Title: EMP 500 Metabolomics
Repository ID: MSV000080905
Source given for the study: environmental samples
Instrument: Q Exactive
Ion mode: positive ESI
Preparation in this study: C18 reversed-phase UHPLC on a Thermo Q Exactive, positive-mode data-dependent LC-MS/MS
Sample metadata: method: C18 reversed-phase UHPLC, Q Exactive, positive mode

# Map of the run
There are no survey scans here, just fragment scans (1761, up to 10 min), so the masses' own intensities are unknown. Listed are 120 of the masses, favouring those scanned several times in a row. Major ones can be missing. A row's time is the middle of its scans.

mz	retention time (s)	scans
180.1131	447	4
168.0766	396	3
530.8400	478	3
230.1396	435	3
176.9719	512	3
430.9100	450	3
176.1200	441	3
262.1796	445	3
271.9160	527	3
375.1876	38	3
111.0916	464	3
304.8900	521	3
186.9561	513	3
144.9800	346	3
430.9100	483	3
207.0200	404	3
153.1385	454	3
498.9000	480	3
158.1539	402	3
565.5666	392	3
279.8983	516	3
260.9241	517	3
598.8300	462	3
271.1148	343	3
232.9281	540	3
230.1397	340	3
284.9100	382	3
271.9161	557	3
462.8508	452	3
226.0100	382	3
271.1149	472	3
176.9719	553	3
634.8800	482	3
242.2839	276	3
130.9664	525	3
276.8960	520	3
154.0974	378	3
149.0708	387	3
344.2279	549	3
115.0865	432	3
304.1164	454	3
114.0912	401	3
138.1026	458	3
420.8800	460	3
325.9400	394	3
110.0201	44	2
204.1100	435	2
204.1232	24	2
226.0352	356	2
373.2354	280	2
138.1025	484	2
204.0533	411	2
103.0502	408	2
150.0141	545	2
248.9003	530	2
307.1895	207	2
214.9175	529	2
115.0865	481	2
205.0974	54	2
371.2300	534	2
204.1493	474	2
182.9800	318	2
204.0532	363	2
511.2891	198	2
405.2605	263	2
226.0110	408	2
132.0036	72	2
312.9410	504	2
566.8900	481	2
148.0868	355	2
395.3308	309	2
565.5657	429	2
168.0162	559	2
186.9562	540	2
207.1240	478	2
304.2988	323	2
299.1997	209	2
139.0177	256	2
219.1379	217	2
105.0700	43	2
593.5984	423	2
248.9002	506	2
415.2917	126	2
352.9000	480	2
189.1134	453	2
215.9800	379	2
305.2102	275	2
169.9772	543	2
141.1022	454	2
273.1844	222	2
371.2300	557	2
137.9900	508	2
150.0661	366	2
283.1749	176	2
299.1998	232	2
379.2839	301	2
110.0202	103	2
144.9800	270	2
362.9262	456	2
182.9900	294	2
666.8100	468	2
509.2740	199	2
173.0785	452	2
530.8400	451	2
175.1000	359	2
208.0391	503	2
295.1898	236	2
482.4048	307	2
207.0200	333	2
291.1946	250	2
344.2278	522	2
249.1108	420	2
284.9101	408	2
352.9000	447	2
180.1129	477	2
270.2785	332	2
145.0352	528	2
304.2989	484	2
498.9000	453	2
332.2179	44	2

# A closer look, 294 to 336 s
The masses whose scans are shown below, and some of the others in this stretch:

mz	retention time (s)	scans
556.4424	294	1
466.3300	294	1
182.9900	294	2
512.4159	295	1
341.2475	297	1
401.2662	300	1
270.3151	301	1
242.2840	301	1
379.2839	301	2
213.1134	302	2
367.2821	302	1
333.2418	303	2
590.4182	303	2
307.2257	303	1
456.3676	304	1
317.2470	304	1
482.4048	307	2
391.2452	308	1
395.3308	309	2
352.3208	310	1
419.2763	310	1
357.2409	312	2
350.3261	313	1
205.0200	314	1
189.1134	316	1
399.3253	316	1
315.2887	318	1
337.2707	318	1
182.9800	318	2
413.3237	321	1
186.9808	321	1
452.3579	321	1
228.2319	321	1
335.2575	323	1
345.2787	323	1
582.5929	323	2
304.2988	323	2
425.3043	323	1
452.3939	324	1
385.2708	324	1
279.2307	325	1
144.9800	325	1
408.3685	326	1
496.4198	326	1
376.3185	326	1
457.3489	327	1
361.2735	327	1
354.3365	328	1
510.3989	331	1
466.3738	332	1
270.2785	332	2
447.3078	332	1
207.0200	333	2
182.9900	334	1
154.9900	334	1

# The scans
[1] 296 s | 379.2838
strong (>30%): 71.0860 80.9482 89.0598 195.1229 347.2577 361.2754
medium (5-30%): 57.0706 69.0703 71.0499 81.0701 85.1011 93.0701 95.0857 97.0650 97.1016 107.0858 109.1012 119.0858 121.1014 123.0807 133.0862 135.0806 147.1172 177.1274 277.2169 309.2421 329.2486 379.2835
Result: Best ion formula, uncertain: C23H39O4+.
Annotated peaks:
  57.0706 C4H9+
  69.0703 C5H9+
  71.0499 C4H7O+
  71.0860 C5H11+
  81.0701 C6H9+
  85.1011 C6H13+
  93.0701 C7H9+
  95.0857 C7H11+
  97.0650 C6H9O+
  97.1016 C7H13+
  107.0858 C8H11+
  109.1012 C8H13+
  119.0858 C9H11+
  121.1014 C9H13+
  123.0807 C8H11O+
  135.0806 C9H11O+
  147.1172 C11H15+
  177.1274 C12H17O+
  277.2169 C18H29O2+
  309.2421 C19H33O3+
  329.2486 C22H33O2+
  347.2577 C22H35O3+
  361.2754 C23H37O3+
  379.2835 precursor

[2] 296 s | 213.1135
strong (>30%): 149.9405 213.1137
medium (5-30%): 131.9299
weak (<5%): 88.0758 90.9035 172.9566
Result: Likely inorganic or metal-containing ion.

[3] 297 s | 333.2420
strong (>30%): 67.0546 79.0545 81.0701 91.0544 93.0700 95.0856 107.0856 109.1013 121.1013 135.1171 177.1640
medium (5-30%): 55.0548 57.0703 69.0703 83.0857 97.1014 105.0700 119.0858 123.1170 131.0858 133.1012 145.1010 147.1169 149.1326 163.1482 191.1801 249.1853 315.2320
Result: Composition C21H33O3+; not identified further.
Annotated peaks:
  55.0548 C4H7+
  57.0703 C4H9+
  67.0546 C5H7+
  69.0703 C5H9+
  79.0545 C6H7+
  81.0701 C6H9+
  83.0857 C6H11+
  91.0544 C7H7+
  93.0700 C7H9+
  95.0856 C7H11+
  97.1014 C7H13+
  105.0700 C8H9+
  107.0856 C8H11+
  109.1013 C8H13+
  119.0858 C9H11+
  121.1013 C9H13+
  123.1170 C9H15+
  131.0858 C10H11+
  133.1012 C10H13+
  135.1171 C10H15+
  145.1010 C11H13+
  147.1169 C11H15+
  149.1326 C11H17+
  163.1482 C12H19+
  177.1640 C13H21+
  191.1801 C14H23+
  249.1853 C16H25O2+
  315.2320 C21H31O2+

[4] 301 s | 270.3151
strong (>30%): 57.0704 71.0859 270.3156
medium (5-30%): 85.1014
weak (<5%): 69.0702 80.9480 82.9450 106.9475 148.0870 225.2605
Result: Composition C18H40N+; not identified further. Likely class: Organonitrogen compounds.
Annotated peaks:
  57.0704 C4H9+
  69.0702 C5H9+
  71.0859 C5H11+
  85.1014 C6H13+
  270.3156 precursor

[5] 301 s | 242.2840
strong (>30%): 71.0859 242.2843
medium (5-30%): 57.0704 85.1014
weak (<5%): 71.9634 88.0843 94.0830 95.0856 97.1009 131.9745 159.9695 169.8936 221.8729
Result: Composition C16H36N+; not identified further. Likely class: Organonitrogen compounds.
Annotated peaks:
  57.0704 C4H9+
  71.0859 C5H11+
  85.1014 C6H13+
  97.1009 C7H13+
  242.2843 precursor

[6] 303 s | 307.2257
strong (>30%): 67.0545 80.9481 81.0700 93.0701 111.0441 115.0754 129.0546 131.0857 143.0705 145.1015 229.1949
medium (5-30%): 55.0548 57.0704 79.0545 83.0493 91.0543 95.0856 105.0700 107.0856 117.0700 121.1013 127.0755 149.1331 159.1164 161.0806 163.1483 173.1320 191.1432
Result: Composition C19H31O3+; not identified further.
Annotated peaks:
  55.0548 C4H7+
  57.0704 C4H9+
  67.0545 C5H7+
  79.0545 C6H7+
  81.0700 C6H9+
  83.0493 C5H7O+
  91.0543 C7H7+
  93.0701 C7H9+
  95.0856 C7H11+
  105.0700 C8H9+
  107.0856 C8H11+
  111.0441 C6H7O2+
  115.0754 C6H11O2+
  117.0700 C9H9+
  121.1013 C9H13+
  127.0755 C7H11O2+
  129.0546 C6H9O3+
  131.0857 C10H11+
  143.0705 C7H11O3+
  145.1015 C11H13+
  149.1331 C11H17+
  159.1164 C12H15+
  163.1483 C12H19+
  173.1320 C13H17+
  191.1432 C13H19O+
  229.1949 C17H25+

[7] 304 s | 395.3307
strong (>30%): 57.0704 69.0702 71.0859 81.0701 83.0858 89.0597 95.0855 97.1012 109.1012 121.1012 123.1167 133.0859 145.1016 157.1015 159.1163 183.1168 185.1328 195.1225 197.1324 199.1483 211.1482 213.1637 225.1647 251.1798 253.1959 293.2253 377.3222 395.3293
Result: Composition C28H43O+; not identified further. Likely class: Steroids and steroid derivatives.
Annotated peaks:
  57.0704 C4H9+
  69.0702 C5H9+
  71.0859 C5H11+
  81.0701 C6H9+
  83.0858 C6H11+
  95.0855 C7H11+
  97.1012 C7H13+
  109.1012 C8H13+
  121.1012 C9H13+
  123.1167 C9H15+
  145.1016 C11H13+
  157.1015 C12H13+
  159.1163 C12H15+
  183.1168 C14H15+
  185.1328 C14H17+
  197.1324 C15H17+
  199.1483 C15H19+
  211.1482 C16H19+
  213.1637 C16H21+
  225.1647 C17H21+
  251.1798 C19H23+
  253.1959 C19H25+
  293.2253 C22H29+
  377.3222 C28H41+
  395.3293 precursor

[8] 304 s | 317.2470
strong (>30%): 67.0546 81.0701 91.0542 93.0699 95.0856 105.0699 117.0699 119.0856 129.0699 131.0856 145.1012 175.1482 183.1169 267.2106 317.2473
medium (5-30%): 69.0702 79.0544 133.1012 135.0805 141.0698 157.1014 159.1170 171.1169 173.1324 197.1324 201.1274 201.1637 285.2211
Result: Composition C21H33O2+; not identified further.
Annotated peaks:
  67.0546 C5H7+
  69.0702 C5H9+
  79.0544 C6H7+
  81.0701 C6H9+
  91.0542 C7H7+
  93.0699 C7H9+
  95.0856 C7H11+
  105.0699 C8H9+
  117.0699 C9H9+
  119.0856 C9H11+
  129.0699 C10H9+
  131.0856 C10H11+
  133.1012 C10H13+
  135.0805 C9H11O+
  141.0698 C11H9+
  145.1012 C11H13+
  157.1014 C12H13+
  159.1170 C12H15+
  171.1169 C13H15+
  173.1324 C13H17+
  175.1482 C13H19+
  201.1274 C14H17O+
  201.1637 C15H21+
  267.2106 C20H27+
  285.2211 C20H29O+
  317.2473 precursor

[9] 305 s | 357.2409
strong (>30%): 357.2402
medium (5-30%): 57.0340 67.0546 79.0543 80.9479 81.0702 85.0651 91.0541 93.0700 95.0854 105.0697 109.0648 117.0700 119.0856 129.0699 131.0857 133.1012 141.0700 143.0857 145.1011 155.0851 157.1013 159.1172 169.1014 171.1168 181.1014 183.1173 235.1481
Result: Composition C23H33O3+; not identified further.
Annotated peaks:
  57.0340 C3H5O+
  67.0546 C5H7+
  79.0543 C6H7+
  81.0702 C6H9+
  85.0651 C5H9O+
  91.0541 C7H7+
  93.0700 C7H9+
  95.0854 C7H11+
  105.0697 C8H9+
  109.0648 C7H9O+
  117.0700 C9H9+
  119.0856 C9H11+
  129.0699 C10H9+
  131.0857 C10H11+
  133.1012 C10H13+
  141.0700 C11H9+
  143.0857 C11H11+
  145.1011 C11H13+
  155.0851 C12H11+
  157.1013 C12H13+
  159.1172 C12H15+
  169.1014 C13H13+
  171.1168 C13H15+
  181.1014 C14H13+
  183.1173 C14H15+
  357.2402 precursor

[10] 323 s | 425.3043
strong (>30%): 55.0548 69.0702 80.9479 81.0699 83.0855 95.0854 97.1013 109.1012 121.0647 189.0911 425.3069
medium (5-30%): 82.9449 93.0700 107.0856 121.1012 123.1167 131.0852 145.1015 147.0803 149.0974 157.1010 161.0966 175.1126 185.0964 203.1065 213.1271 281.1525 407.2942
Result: Best ion formula, uncertain: C28H41O3+.
Annotated peaks:
  55.0548 C4H7+
  69.0702 C5H9+
  81.0699 C6H9+
  83.0855 C6H11+
  93.0700 C7H9+
  95.0854 C7H11+
  97.1013 C7H13+
  107.0856 C8H11+
  109.1012 C8H13+
  121.0647 C8H9O+
  121.1012 C9H13+
  123.1167 C9H15+
  131.0852 C10H11+
  145.1015 C11H13+
  147.0803 C10H11O+
  149.0974 C10H13O+
  157.1010 C12H13+
  161.0966 C11H13O+
  175.1126 C12H15O+
  185.0964 C13H13O+
  189.0911 C12H13O2+
  203.1065 C13H15O2+
  213.1271 C15H17O+
  281.1525 C19H21O2+
  407.2942 C28H39O2+
  425.3069 precursor

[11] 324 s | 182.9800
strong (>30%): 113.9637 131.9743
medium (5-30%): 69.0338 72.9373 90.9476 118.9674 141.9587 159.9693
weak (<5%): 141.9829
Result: Likely inorganic or metal-containing ion.

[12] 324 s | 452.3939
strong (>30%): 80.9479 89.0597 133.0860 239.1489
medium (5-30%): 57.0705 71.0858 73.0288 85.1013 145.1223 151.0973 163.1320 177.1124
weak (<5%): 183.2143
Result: [M+NH4]+ of C24H50O6; a weak lead is CCCCCCCCCCCCCCOCCOCCOCCOCCOCCO or something close to it. Likely class: Organooxygen compounds.
Annotated peaks:
  57.0705 C4H9+
  71.0858 C5H11+
  73.0288 C3H5O2+
  85.1013 C6H13+
  145.1223 C8H17O2+
  151.0973 C6H15O4+
  163.1320 C8H19O3+
  239.1489 C10H23O6+

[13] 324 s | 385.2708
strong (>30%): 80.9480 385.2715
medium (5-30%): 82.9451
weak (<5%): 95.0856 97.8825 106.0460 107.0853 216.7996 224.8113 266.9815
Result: Best ion formula, uncertain: C23H38NaO3+. This ion alone may not settle the call.

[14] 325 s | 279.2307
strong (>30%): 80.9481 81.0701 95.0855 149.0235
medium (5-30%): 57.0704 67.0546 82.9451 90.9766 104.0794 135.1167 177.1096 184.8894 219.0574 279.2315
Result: Composition C18H31O2+; not identified further. Much of the strong signal is not assigned to this ion.

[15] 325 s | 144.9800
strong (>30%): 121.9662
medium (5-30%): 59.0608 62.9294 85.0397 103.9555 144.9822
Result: Likely inorganic or metal-containing ion. This scan alone may not settle the call.

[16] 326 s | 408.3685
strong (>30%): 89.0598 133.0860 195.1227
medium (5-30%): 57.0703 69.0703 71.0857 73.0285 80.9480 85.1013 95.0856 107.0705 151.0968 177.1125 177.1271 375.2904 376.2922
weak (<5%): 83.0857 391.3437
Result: [M+NH4]+ of C22H46O5; a weak lead is 2-[2-[2-(2-tetradecoxyethoxy)ethoxy]ethoxy]ethanol, CCCCCCCCCCCCCCOCCOCCOCCOCCO or something close to it. Likely class: Organooxygen compounds.
Annotated peaks:
  57.0703 C4H9+
  69.0703 C5H9+
  71.0857 C5H11+
  73.0285 C3H5O2+
  83.0857 C6H11+
  85.1013 C6H13+
  95.0856 C7H11+
  107.0705 C4H11O3+
  151.0968 C6H15O4+
  177.1271 C12H17O+
  195.1227 C8H19O5+
  391.3437 C22H47O5+

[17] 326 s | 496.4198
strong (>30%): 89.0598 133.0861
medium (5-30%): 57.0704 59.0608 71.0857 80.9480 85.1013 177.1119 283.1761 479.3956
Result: [M+NH4]+ of C26H54O7; a weak lead is 3,6,9,12,15,18-Hexaoxadotriacontan-1-ol, CCCCCCCCCCCCCCOCCOCCOCCOCCOCCOCCO or something close to it. Likely class: Organooxygen compounds.
Annotated peaks:
  57.0704 C4H9+
  71.0857 C5H11+
  85.1013 C6H13+
  283.1761 C12H27O7+
  479.3956 C26H55O7+

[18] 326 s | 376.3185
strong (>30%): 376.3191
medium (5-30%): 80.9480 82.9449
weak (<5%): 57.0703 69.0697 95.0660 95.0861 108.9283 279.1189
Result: Fragments with one fitting formula: 95.0861 C7H11+, 69.0697 C5H9+, 57.0703 C4H9+. No formula scored well. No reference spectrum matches.

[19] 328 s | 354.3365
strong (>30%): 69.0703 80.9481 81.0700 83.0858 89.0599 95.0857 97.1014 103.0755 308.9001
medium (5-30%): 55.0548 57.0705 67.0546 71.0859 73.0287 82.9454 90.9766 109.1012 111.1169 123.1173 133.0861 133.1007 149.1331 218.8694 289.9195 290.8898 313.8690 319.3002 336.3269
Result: Composition C22H44NO2+; not identified further. This scan alone may not settle the call.
Annotated peaks:
  55.0548 C4H7+
  57.0705 C4H9+
  67.0546 C5H7+
  69.0703 C5H9+
  71.0859 C5H11+
  73.0287 C3H5O2+
  81.0700 C6H9+
  83.0858 C6H11+
  95.0857 C7H11+
  97.1014 C7H13+
  103.0755 C5H11O2+
  109.1012 C8H13+
  111.1169 C8H15+
  123.1173 C9H15+
  133.1007 C10H13+
  149.1331 C11H17+
  319.3002 C22H39O+
  336.3269 C22H42NO+

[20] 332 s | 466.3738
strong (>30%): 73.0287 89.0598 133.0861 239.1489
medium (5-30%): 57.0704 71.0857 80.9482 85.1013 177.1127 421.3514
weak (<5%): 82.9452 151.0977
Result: Likely formula C24H48O7 ([M+NH4]+, ion C24H52NO7+). Likely class: Carboxylic acids and derivatives. This scan alone may not settle the call.
Annotated peaks:
  57.0704 C4H9+
  71.0857 C5H11+
  73.0287 C3H5O2+
  85.1013 C6H13+
  151.0977 C6H15O4+
  239.1489 C10H23O6+
  421.3514 C23H49O6+
Candidates for C24H48O7 [M+NH4]+, with the chance of each:
  CCCCCCCCCCCCCOCCOCCOCCOCCOCC(=O)OC: 0.45
  CCCCCCCCCCCCCOCCOCCOCCOCCOCCC(=O)O: 0.14
  none of these: 0.41

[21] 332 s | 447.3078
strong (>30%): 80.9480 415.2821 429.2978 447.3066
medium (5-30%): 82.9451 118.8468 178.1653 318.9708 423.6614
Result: Neutral losses: H2O to 429.2978, CH4O to 415.2821. No formula scored well. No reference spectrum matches.

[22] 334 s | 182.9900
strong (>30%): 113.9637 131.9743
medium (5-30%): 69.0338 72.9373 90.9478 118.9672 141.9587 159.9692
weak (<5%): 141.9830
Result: Likely inorganic or metal-containing ion. This scan alone may not settle the call.

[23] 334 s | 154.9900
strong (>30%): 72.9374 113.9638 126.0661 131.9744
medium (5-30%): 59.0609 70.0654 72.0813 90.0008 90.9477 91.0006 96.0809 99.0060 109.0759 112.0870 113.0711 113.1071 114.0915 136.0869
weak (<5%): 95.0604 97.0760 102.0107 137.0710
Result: Probably not a sample metabolite as such: iron adduct ion, FeC4H7N2O+.

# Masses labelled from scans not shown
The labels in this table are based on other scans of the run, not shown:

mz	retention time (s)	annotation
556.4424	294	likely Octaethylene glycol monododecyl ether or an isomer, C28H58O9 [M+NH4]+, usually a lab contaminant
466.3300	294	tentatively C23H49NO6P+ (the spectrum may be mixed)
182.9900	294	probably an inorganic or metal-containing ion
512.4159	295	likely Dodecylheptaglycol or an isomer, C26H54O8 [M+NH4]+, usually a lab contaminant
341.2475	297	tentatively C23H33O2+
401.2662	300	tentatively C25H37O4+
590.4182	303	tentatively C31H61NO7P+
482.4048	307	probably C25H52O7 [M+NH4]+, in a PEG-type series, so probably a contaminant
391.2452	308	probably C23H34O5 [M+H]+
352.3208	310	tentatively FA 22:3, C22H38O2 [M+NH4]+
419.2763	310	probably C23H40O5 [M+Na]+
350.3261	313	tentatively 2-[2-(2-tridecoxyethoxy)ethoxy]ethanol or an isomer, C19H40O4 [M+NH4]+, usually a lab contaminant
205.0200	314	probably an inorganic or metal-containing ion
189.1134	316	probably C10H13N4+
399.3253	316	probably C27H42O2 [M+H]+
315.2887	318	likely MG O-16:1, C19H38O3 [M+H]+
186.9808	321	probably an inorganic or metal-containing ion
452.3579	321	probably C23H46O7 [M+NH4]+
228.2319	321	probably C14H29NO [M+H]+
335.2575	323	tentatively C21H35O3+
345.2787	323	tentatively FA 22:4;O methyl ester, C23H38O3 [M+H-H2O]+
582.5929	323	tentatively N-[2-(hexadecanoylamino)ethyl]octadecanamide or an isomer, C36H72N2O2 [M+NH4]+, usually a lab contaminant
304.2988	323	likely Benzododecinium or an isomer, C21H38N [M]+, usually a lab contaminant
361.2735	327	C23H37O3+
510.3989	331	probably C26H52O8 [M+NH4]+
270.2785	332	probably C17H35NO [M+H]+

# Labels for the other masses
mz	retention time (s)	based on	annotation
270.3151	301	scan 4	C18H40N+
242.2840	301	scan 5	C16H36N+
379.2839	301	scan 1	tentatively C23H39O4+
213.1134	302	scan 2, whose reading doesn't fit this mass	unknown
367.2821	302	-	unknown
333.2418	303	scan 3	C21H33O3+
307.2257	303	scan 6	C19H31O3+
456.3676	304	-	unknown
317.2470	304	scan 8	C21H33O2+
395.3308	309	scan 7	C28H43O+
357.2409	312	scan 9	C23H33O3+
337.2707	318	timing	probably [M+Na]+ of the molecule that gives 315.2887 (likely MG O-16:1)
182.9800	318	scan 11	probably an inorganic or metal-containing ion
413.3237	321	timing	probably [M+Na]+ of the molecule that gives 408.3685 (C22H46O5), usually a lab contaminant
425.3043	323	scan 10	tentatively C28H41O3+
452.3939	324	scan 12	tentatively CCCCCCCCCCCCCCOCCOCCOCCOCCOCCO or an isomer, C24H50O6 [M+NH4]+, usually a lab contaminant
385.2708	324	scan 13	tentatively C23H38NaO3+
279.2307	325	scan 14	probably C18H31O2+ (the spectrum may be mixed)
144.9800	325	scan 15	probably an inorganic or metal-containing ion
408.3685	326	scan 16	tentatively 2-[2-[2-(2-tetradecoxyethoxy)ethoxy]ethoxy]ethanol or an isomer, C22H46O5 [M+NH4]+, usually a lab contaminant
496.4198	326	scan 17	tentatively 3,6,9,12,15,18-Hexaoxadotriacontan-1-ol or an isomer, C26H54O7 [M+NH4]+, usually a lab contaminant
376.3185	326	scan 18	unknown
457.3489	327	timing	probably [M+Na]+ of the molecule that gives 452.3939 (tentatively CCCCCCCCCCCCCCOCCOCCOCCOCCOCCO or an isomer), usually a lab contaminant
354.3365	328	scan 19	probably C22H44NO2+
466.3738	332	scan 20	probably C24H48O7 [M+NH4]+
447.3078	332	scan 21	unknown
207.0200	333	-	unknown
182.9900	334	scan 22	probably an inorganic or metal-containing ion
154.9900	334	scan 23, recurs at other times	probably an iron adduct ion (perhaps background, or a peak's tail)

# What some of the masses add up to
- At 318 s, 2 masses probably come from one molecule, likely MG O-16:1 (C19H38O3): 315.2887 [M+H]+ and 337.2707 [M+Na]+.
- At 324 s, 2 masses probably come from one molecule, tentatively CCCCCCCCCCCCCCOCCOCCOCCOCCOCCO or an isomer (C24H50O6), usually a lab contaminant: 452.3939 [M+NH4]+ and 457.3489 [M+Na]+.
- At 326 s, 2 masses probably come from one molecule, tentatively 2-[2-[2-(2-tetradecoxyethoxy)ethoxy]ethoxy]ethanol or an isomer (C22H46O5), usually a lab contaminant: 408.3685 [M+NH4]+ and 413.3237 [M+Na]+.